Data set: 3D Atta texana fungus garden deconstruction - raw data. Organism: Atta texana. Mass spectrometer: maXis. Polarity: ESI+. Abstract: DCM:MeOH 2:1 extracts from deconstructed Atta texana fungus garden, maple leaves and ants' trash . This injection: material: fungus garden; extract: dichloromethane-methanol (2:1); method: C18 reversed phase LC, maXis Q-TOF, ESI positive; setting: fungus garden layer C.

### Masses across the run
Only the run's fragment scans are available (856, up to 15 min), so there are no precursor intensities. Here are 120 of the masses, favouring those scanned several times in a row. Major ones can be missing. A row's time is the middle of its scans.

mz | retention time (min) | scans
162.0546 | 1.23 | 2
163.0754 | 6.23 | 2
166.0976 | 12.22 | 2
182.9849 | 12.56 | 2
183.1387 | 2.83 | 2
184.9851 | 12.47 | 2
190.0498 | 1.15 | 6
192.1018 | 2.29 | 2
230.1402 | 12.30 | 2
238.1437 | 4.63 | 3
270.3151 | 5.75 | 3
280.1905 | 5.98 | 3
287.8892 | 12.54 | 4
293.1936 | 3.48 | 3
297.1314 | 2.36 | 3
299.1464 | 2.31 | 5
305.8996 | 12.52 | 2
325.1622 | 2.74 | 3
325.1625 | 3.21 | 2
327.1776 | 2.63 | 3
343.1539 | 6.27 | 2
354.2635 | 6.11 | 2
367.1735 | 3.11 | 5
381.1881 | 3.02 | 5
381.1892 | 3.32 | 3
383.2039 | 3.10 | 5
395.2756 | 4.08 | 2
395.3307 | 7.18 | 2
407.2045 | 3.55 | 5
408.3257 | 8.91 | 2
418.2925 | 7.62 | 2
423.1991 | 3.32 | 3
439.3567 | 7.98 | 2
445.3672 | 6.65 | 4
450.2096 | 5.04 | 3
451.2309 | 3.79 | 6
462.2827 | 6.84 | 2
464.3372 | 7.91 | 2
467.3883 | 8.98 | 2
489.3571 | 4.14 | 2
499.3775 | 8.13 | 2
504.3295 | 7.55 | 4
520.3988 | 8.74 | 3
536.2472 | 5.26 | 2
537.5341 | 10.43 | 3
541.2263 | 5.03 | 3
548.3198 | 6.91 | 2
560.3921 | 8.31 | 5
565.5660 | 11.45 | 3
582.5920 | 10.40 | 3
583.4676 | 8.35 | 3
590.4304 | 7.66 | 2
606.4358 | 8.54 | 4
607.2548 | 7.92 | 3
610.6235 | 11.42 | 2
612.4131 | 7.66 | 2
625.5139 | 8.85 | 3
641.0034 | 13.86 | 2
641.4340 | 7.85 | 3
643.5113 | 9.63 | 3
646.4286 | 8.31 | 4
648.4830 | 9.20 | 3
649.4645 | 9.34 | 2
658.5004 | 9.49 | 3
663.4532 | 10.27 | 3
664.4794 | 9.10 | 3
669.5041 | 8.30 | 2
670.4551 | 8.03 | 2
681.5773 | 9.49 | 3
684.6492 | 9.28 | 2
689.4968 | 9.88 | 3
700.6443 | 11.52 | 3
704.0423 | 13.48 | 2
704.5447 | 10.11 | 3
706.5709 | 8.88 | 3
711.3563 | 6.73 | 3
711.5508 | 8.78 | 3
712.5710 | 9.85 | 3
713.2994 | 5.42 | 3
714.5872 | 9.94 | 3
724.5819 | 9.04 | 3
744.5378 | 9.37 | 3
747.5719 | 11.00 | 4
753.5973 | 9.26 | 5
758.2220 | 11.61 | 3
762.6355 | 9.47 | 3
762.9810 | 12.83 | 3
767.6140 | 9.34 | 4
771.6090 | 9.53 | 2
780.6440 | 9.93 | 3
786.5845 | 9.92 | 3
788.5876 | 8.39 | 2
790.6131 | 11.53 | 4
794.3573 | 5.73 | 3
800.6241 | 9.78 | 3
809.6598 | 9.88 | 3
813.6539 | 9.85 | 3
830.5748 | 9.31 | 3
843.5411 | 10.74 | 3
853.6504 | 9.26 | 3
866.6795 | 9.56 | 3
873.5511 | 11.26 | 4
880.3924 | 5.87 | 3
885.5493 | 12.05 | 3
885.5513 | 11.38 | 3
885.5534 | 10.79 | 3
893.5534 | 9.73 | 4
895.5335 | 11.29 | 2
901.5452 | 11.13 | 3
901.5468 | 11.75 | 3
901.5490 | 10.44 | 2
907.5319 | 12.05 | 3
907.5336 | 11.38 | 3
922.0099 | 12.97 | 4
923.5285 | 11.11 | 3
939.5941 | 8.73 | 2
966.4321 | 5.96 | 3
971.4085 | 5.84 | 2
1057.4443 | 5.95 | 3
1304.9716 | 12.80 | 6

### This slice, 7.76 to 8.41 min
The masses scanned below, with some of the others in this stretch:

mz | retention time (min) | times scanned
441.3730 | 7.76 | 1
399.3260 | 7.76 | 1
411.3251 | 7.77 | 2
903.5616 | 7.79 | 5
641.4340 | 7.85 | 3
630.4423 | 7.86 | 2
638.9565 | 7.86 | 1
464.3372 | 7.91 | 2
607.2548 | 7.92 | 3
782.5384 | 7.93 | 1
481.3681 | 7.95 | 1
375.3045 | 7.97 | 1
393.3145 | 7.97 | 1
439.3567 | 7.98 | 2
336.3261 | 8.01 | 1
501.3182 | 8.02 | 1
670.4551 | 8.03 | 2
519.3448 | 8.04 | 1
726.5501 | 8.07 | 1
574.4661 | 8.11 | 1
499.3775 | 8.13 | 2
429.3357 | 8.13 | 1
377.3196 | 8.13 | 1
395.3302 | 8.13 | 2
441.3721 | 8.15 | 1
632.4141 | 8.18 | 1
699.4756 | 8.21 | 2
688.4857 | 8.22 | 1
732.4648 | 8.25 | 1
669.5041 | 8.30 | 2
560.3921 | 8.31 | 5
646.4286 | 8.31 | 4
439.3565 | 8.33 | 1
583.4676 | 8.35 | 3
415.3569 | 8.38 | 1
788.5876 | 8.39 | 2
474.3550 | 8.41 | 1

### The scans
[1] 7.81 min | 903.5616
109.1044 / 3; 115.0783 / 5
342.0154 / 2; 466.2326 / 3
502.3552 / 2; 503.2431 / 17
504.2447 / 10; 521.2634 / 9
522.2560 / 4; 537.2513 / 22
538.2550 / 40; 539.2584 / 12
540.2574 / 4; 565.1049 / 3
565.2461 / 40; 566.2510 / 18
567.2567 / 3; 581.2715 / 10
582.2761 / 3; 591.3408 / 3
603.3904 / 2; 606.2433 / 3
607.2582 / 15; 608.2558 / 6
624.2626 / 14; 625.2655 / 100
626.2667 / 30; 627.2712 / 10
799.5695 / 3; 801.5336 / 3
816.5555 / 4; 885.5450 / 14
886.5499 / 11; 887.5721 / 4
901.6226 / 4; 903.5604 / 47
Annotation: Tentative composition C55H75N4O7+. A better scan would help confirm this.
Peak assignments: 521.2634: C30H37N2O6+ | 537.2513: C32H33N4O4+ | 538.2550: C29H36N3O7+ | 565.2461: C33H33N4O5+ | 607.2582: C37H37NO7+• | 625.2655: C35H37N4O7+ | 903.5604: precursor
Possible structures for C55H74N4O7 [M+H]+ (probability): C=Cc1c(C)c2cc3nc(c4c5nc(cc6[nH]c(cc1[nH]2)c(C)c6CC)C(C)=C5C(=O)OC4(O)C(=O)OC)C(CCC(=O)OCC=C(C)CCCC(C)CCCC(C)CCCC(C)C)C3C (0.10) | C=Cc1c(C)c2cc3nc(c4c5nc(cc6[nH]c(cc1[nH]2)c(C)c6CC)C(C)=C5C1(O)OOC41C(=O)OC)C(CCC(=O)OCC=C(C)CCCC(C)CCCC(C)CCCC(C)C)C3C (0.05) | none of these (0.85)

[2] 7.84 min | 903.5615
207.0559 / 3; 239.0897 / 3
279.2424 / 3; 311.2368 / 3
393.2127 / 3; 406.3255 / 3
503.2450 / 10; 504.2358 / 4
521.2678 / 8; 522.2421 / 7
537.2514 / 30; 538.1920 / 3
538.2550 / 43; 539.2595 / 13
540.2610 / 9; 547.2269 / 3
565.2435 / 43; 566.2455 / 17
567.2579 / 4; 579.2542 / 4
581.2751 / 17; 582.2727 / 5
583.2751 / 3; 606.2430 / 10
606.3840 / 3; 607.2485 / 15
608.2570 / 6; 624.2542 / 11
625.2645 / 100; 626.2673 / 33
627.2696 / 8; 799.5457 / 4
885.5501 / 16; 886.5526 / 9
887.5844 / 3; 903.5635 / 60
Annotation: Tentative composition C55H75N4O7+. A better scan would help confirm this.
Peak assignments: 521.2678: C35H37O4+ | 537.2514: C32H33N4O4+ | 538.2550: C29H36N3O7+ | 565.2435: C33H33N4O5+ | 581.2751: C34H37N4O5+ | 624.2542: C35H36N4O7+• | 625.2645: C35H37N4O7+ | 885.5501: C55H73N4O6+ (loss of H2O)
Possible structures for C55H74N4O7 [M+H]+ (probability): C=Cc1c(C)c2cc3nc(c4c5nc(cc6[nH]c(cc1[nH]2)c(C)c6CC)C(C)=C5C(=O)OC4(O)C(=O)OC)C(CCC(=O)OCC=C(C)CCCC(C)CCCC(C)CCCC(C)C)C3C (0.10) | C=Cc1c(C)c2cc3nc(c4c5nc(cc6[nH]c(cc1[nH]2)c(C)c6CC)C(C)=C5C1(O)OOC41C(=O)OC)C(CCC(=O)OCC=C(C)CCCC(C)CCCC(C)CCCC(C)C)C3C (0.05) | none of these (0.85)

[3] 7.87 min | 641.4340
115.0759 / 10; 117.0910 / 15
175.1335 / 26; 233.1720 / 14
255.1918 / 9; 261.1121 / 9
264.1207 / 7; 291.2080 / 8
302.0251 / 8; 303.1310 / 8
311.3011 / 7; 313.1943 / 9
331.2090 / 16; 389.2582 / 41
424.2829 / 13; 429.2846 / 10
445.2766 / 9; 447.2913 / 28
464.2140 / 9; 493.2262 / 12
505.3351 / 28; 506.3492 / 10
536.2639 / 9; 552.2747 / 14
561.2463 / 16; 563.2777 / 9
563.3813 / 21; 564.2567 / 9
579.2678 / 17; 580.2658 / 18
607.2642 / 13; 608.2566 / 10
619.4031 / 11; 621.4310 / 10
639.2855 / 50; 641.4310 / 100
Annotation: Fragments with one fitting formula: 117.0910 C6H13O2+, 115.0759 C6H11O2+. No formula scored well. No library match.

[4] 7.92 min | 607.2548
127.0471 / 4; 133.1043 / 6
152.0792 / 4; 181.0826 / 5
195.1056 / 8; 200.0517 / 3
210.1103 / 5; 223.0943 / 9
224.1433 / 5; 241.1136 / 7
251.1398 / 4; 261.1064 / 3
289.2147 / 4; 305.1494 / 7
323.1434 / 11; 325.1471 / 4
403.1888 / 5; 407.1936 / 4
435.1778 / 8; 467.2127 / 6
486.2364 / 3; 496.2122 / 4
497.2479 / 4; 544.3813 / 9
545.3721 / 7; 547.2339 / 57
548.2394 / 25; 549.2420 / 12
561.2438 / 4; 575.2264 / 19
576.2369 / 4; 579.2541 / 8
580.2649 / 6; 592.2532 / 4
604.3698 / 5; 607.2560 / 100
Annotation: Tentative composition C35H35N4O6+.
Peak assignments: 181.0826: C5H13N2O5+ | 223.0943: C10H13N3O3+• | 224.1433: C16H18N+ | 241.1136: C6H17N4O6+ | 251.1398: C13H19N2O3+ | 305.1494: C16H21N2O4+ | 323.1434: C24H19O+ | 407.1936: C19H27N4O6+ | 467.2127: C33H27N2O+ | 486.2364: C29H32N3O4+ | 496.2122: C31H30NO5+ | 547.2339: C33H31N4O4+ (loss of C2H4O2) | 575.2264: C34H31N4O5+ (loss of CH4O) | 607.2560: precursor

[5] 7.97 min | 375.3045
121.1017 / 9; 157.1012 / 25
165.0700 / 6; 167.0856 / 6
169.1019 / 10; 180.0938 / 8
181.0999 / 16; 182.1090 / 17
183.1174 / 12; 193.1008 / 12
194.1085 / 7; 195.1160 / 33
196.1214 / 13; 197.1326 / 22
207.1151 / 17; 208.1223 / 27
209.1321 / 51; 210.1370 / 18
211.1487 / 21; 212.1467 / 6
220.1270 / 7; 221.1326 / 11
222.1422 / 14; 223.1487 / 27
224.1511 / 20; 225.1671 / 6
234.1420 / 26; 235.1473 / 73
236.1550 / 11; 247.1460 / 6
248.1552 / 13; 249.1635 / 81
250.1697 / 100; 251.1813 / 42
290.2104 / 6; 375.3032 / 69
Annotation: Tentative composition C28H39+. A better scan would help confirm this.
Peak assignments: 121.1017: C9H13+ | 157.1012: C12H13+ | 165.0700: C13H9+ | 167.0856: C13H11+ | 169.1019: C13H13+ | 182.1090: C14H14+• | 183.1174: C14H15+ | 193.1008: C15H13+ | 195.1160: C15H15+ | 197.1326: C15H17+ | 209.1321: C16H17+ | 211.1487: C16H19+ | 221.1326: C17H17+ | 223.1487: C17H19+ | 235.1473: C18H19+ | 236.1550: C18H20+• | 248.1552: C19H20+• | 249.1635: C19H21+ | 375.3032: precursor

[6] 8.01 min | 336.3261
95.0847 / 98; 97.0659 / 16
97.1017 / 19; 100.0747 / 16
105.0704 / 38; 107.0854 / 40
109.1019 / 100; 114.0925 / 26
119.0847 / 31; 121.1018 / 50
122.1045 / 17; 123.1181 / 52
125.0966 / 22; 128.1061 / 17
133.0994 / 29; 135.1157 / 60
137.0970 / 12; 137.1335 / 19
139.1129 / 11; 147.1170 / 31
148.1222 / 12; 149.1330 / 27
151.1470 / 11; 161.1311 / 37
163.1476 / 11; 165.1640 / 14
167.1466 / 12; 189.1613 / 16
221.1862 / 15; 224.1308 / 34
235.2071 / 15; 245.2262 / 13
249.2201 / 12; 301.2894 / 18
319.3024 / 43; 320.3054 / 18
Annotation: Tentatively the lipid FA 22:2 amide (C22H41NO, [M+H]+).
Peak assignments: 95.0847: C7H11+ | 97.1017: C7H13+ | 100.0747: C5H10NO+ | 105.0704: C8H9+ | 107.0854: C8H11+ | 109.1019: C8H13+ | 119.0847: C9H11+ | 121.1018: C9H13+ | 125.0966: C8H13O+ | 128.1061: C7H14NO+ | 135.1157: C10H15+ | 147.1170: C11H15+ | 149.1330: C11H17+ | 163.1476: C12H19+ | 165.1640: C12H21+ | 249.2201: C17H29O+ (loss of C5H13N) | 301.2894: C22H37+ (loss of H2O + NH3)

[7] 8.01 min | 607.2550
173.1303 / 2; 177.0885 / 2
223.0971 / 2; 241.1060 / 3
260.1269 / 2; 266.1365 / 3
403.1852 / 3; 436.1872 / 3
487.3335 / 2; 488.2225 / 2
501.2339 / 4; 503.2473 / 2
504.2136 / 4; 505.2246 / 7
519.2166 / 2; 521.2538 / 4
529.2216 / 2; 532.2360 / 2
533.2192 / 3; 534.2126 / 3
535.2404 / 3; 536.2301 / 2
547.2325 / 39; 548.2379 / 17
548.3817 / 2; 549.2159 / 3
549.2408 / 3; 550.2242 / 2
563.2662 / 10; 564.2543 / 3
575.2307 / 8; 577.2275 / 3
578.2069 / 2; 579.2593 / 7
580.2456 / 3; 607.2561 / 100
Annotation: Tentative composition C35H35N4O6+.
Peak assignments: 241.1060: C12H17O5+ | 260.1269: C15H18NO3+ | 403.1852: C21H27N2O6+ | 436.1872: C24H26N3O5+ | 488.2225: C33H30NO3+ | 504.2136: C28H30N3O6+ | 505.2246: C31H29N4O3+ | 521.2538: C32H33N4O3+ (loss of C3H2O3) | 529.2216: C33H29N4O3+ (loss of C2H6O3) | 533.2192: C32H29N4O4+ (loss of C3H6O2) | 547.2325: C33H31N4O4+ (loss of C2H4O2) | 550.2242: C34H32NO6+ (loss of CH3N3) | 563.2662: C34H35N4O4+ (loss of CO2) | 575.2307: C34H31N4O5+ (loss of CH4O) | 579.2593: C34H35N4O5+ (loss of CO) | 580.2456: C34H34N3O6+ (loss of HCN) | 607.2561: precursor

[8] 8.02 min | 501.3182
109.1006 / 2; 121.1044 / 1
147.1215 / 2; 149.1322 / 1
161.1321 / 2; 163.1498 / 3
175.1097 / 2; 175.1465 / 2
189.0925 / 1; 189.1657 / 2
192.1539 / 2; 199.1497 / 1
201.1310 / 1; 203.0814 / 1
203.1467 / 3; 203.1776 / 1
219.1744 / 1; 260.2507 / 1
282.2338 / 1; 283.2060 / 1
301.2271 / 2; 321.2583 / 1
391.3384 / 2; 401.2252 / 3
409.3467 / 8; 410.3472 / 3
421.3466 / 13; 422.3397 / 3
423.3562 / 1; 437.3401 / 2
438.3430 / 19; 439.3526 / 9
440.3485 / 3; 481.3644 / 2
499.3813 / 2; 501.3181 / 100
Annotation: Fragments with one fitting formula: 161.1321 C12H17+, 149.1322 C11H17+, 109.1006 C8H13+. No formula scored well. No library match.

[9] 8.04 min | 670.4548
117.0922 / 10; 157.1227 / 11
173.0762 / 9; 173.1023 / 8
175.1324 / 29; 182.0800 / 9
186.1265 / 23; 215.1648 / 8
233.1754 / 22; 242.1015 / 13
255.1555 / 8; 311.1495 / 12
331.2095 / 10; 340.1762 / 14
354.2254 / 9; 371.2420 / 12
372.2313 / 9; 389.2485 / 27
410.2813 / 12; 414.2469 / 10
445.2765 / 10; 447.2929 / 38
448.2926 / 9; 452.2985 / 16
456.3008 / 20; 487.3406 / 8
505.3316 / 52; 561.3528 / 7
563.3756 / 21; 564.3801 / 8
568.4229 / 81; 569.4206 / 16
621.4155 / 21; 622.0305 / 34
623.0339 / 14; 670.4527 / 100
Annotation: Fragments with one fitting formula: 173.1023 C6H13N4O2+, 157.1227 C9H17O2+. No formula scored well. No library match.

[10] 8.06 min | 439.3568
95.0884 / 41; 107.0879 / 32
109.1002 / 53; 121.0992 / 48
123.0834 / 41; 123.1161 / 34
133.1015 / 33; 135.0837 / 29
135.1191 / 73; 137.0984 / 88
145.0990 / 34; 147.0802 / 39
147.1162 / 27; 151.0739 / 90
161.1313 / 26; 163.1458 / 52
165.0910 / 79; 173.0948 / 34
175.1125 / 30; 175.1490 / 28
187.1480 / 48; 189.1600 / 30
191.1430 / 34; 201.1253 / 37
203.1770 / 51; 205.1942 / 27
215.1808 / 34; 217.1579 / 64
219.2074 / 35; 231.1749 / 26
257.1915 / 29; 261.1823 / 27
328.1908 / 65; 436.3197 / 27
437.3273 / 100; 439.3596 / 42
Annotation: Ion formula C30H47O2+; adduct and structure open. A better scan would help confirm this.

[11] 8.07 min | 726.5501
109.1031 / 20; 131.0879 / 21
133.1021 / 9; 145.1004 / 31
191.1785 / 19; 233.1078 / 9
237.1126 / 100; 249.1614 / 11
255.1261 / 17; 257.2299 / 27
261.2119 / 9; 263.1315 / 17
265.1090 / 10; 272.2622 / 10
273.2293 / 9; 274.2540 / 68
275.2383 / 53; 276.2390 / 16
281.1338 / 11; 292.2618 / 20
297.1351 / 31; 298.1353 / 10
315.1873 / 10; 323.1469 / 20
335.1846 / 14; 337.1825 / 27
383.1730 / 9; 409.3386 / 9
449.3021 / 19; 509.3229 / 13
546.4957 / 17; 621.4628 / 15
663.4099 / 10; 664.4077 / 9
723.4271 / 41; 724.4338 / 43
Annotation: Tentative composition C41H76NO9+. Class: Sphingolipids.
Peak assignments: 145.1004: C11H13+ | 191.1785: C14H23+ | 237.1126: C13H17O4+ | 255.1261: C16H17NO2+• | 263.1315: C18H17NO+• | 265.1090: C17H15NO2+• | 274.2540: C19H32N+ | 292.2618: C19H34NO+ | 297.1351: C18H19NO3+• | 298.1353: C22H18O+• | 323.1469: C17H23O6+ | 335.1846: C19H27O5+

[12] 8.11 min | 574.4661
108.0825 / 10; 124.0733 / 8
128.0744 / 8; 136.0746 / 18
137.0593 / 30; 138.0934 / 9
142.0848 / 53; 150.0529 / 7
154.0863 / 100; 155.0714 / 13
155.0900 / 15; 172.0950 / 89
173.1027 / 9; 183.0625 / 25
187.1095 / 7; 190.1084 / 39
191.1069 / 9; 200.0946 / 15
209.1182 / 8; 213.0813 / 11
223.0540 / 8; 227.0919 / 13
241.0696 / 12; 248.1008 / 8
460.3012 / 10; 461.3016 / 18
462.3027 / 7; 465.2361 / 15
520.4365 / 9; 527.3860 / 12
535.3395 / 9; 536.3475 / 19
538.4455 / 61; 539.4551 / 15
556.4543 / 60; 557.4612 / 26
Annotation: Neutral losses: H2O to 556.4543, 2 H2O to 538.4455. Fragments with one fitting formula: 173.1027 C6H13N4O2+, 154.0863 C8H12NO2+. No formula scored well. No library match.

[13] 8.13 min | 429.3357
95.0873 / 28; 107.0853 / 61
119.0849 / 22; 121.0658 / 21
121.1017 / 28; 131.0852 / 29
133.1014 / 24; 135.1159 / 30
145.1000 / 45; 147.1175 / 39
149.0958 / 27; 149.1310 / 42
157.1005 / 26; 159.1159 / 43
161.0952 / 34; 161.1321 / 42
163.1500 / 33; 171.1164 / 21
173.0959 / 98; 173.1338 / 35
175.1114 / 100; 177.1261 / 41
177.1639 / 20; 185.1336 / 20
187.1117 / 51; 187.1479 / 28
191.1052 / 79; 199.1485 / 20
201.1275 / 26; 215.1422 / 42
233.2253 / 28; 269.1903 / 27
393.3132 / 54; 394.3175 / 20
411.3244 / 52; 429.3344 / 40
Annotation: Ion C28H45O3+, likely [M+H]+ of C28H44O3; structure open. Class: Steroids and steroid derivatives.
Peak assignments: 107.0853: C8H11+ | 119.0849: C9H11+ | 121.1017: C9H13+ | 131.0852: C10H11+ | 133.1014: C10H13+ | 135.1159: C10H15+ | 147.1175: C11H15+ | 149.0958: C10H13O+ | 157.1005: C12H13+ | 159.1159: C12H15+ | 161.0952: C11H13O+ | 161.1321: C12H17+ | 171.1164: C13H15+ | 173.0959: C12H13O+ | 175.1114: C12H15O+ | 177.1639: C13H21+ | 187.1117: C13H15O+ | 187.1479: C14H19+ | 199.1485: C15H19+ | 201.1275: C14H17O+ | 215.1422: C15H19O+ | 233.2253: C17H29+ | 269.1903: C19H25O+ | 393.3132: C28H41O+ (loss of 2 H2O) | 411.3244: C28H43O2+ (loss of H2O) | 429.3344: precursor
Possible structures for C28H44O3 [M+H]+ (probability): Ergosterol peroxide, CC(C)C(C)C=CC(C)C1CCC2C1(C)CCC1C23C=CC2(CC(O)CCC12C)OO3 (0.31) | CC(C)CC=CC(C)C1CCC2C1(C)CCC1C23C=CC2(CC(C)(O)CCC12C)OO3 (0.09) | CC(C)C(C)C=CC(C)C1CCC2(C)C1CCC1C3(C)CCC(O)CC34C=CC12OO4 (0.04) | none of these (0.56)

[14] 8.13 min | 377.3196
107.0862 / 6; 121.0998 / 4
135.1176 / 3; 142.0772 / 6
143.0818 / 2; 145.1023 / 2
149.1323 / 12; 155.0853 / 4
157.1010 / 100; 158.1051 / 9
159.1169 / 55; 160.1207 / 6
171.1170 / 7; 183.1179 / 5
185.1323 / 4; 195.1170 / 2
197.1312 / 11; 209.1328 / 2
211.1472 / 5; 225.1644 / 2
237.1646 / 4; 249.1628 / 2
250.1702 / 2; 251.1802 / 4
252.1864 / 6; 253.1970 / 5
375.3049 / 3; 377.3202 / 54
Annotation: Tentative composition C28H41+.
Peak assignments: 107.0862: C8H11+ | 149.1323: C11H17+ | 157.1010: C12H13+ | 159.1169: C12H15+ | 171.1170: C13H15+ | 211.1472: C16H19+ | 377.3202: precursor

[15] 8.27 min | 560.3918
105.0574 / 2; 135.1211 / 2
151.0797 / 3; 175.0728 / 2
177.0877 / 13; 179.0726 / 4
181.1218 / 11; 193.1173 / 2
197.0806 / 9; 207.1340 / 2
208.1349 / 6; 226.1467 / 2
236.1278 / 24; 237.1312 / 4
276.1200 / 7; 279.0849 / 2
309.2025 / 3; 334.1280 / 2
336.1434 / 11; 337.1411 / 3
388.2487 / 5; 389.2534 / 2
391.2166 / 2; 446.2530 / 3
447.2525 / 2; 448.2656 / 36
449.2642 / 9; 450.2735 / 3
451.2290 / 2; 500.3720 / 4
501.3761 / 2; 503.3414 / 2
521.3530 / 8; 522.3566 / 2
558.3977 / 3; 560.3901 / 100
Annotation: Ion C31H55NNaO6+, likely [M+Na]+ of C31H55NO6; structure open. A better scan would help confirm this.
Peak assignments: 175.0728: C9H12NaO2+ | 177.0877: C9H14NaO2+ | 179.0726: C13H9N+• | 181.1218: C11H17O2+ | 197.0806: C10H13O4+ | 236.1278: C13H18NO3+ | 276.1200: C13H19NNaO4+ | 309.2025: C16H30NaO4+ | 446.2530: C23H37NNaO6+ | 448.2656: C23H39NNaO6+ | 560.3901: precursor

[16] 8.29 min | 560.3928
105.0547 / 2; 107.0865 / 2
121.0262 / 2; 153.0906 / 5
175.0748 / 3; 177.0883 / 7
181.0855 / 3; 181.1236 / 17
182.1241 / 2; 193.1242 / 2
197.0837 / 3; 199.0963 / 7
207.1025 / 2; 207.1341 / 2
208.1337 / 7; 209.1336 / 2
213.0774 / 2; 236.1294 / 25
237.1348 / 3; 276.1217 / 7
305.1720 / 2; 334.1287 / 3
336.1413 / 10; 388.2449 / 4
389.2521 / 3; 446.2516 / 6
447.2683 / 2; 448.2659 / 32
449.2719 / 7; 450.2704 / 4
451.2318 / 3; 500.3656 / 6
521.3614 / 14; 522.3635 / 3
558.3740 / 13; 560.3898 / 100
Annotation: Tentative composition C31H55NNaO6+. A better scan would help confirm this.

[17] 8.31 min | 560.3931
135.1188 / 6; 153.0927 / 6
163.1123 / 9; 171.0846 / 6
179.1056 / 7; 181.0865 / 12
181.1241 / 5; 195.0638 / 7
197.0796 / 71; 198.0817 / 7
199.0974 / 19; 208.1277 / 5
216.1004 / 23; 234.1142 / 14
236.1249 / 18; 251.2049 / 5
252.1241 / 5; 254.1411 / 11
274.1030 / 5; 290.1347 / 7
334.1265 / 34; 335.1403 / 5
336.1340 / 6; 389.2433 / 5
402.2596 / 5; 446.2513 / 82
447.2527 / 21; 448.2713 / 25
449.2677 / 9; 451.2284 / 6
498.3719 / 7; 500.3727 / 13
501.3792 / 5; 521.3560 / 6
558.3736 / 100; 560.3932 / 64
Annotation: Tentative composition C31H55NNaO6+. A better scan would help confirm this.

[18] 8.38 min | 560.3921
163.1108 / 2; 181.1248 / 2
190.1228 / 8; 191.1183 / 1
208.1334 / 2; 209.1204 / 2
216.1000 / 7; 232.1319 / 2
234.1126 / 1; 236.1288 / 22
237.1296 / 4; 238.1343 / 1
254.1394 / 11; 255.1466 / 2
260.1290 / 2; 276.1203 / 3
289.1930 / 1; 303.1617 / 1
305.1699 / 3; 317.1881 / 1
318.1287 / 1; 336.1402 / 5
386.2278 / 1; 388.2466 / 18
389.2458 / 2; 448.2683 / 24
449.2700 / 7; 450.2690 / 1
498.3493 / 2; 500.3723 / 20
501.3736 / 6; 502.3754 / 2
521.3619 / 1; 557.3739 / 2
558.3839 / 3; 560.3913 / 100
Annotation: Ion C31H55NNaO6+, likely [M+Na]+ of C31H55NO6; structure open.
Peak assignments: 163.1108: C11H15O+ | 190.1228: C12H16NO+ | 208.1334: C12H18NO2+ | 216.1000: C11H15NNaO2+ | 232.1319: C14H18NO2+ | 234.1126: C13H16NO3+ | 236.1288: C13H18NO3+ | 254.1394: C13H20NO4+ | 260.1290: C15H18NO3+ | 276.1203: C13H19NNaO4+ | 336.1402: C15H23NNaO6+ | 388.2466: C21H35NNaO4+ | 448.2683: C23H39NNaO6+

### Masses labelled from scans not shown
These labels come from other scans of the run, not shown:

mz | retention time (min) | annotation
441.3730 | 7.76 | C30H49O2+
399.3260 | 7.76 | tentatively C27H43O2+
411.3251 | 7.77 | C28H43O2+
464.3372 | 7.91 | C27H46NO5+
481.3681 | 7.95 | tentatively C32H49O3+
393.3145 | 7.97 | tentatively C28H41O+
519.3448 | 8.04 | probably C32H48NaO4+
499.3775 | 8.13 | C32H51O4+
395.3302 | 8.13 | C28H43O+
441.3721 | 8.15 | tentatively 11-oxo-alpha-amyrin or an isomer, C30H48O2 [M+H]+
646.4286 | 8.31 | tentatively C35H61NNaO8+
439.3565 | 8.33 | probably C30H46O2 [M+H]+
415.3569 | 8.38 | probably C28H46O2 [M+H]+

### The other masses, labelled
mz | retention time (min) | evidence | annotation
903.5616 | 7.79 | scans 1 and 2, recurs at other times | tentatively C55H75N4O7+ (perhaps background, or a peak's tail)
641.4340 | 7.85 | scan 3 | not assigned
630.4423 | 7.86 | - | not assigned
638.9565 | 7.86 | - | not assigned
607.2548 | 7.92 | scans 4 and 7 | tentatively C35H35N4O6+
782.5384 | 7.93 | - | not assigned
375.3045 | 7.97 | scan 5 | tentatively C28H39+
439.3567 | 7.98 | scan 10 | probably C30H47O2+
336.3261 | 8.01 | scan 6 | tentatively FA 22:2 amide, C22H41NO [M+H]+, usually a lab contaminant
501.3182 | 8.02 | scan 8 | not assigned
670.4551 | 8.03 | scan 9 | not assigned
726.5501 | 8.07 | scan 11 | tentatively C41H76NO9+
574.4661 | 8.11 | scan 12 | not assigned
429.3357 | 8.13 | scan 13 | probably C28H44O3 [M+H]+
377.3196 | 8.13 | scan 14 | tentatively C28H41+
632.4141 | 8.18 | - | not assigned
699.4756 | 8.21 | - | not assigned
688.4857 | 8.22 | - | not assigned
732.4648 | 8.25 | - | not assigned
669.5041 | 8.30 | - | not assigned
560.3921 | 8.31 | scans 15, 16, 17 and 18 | probably C31H55NO6 [M+Na]+
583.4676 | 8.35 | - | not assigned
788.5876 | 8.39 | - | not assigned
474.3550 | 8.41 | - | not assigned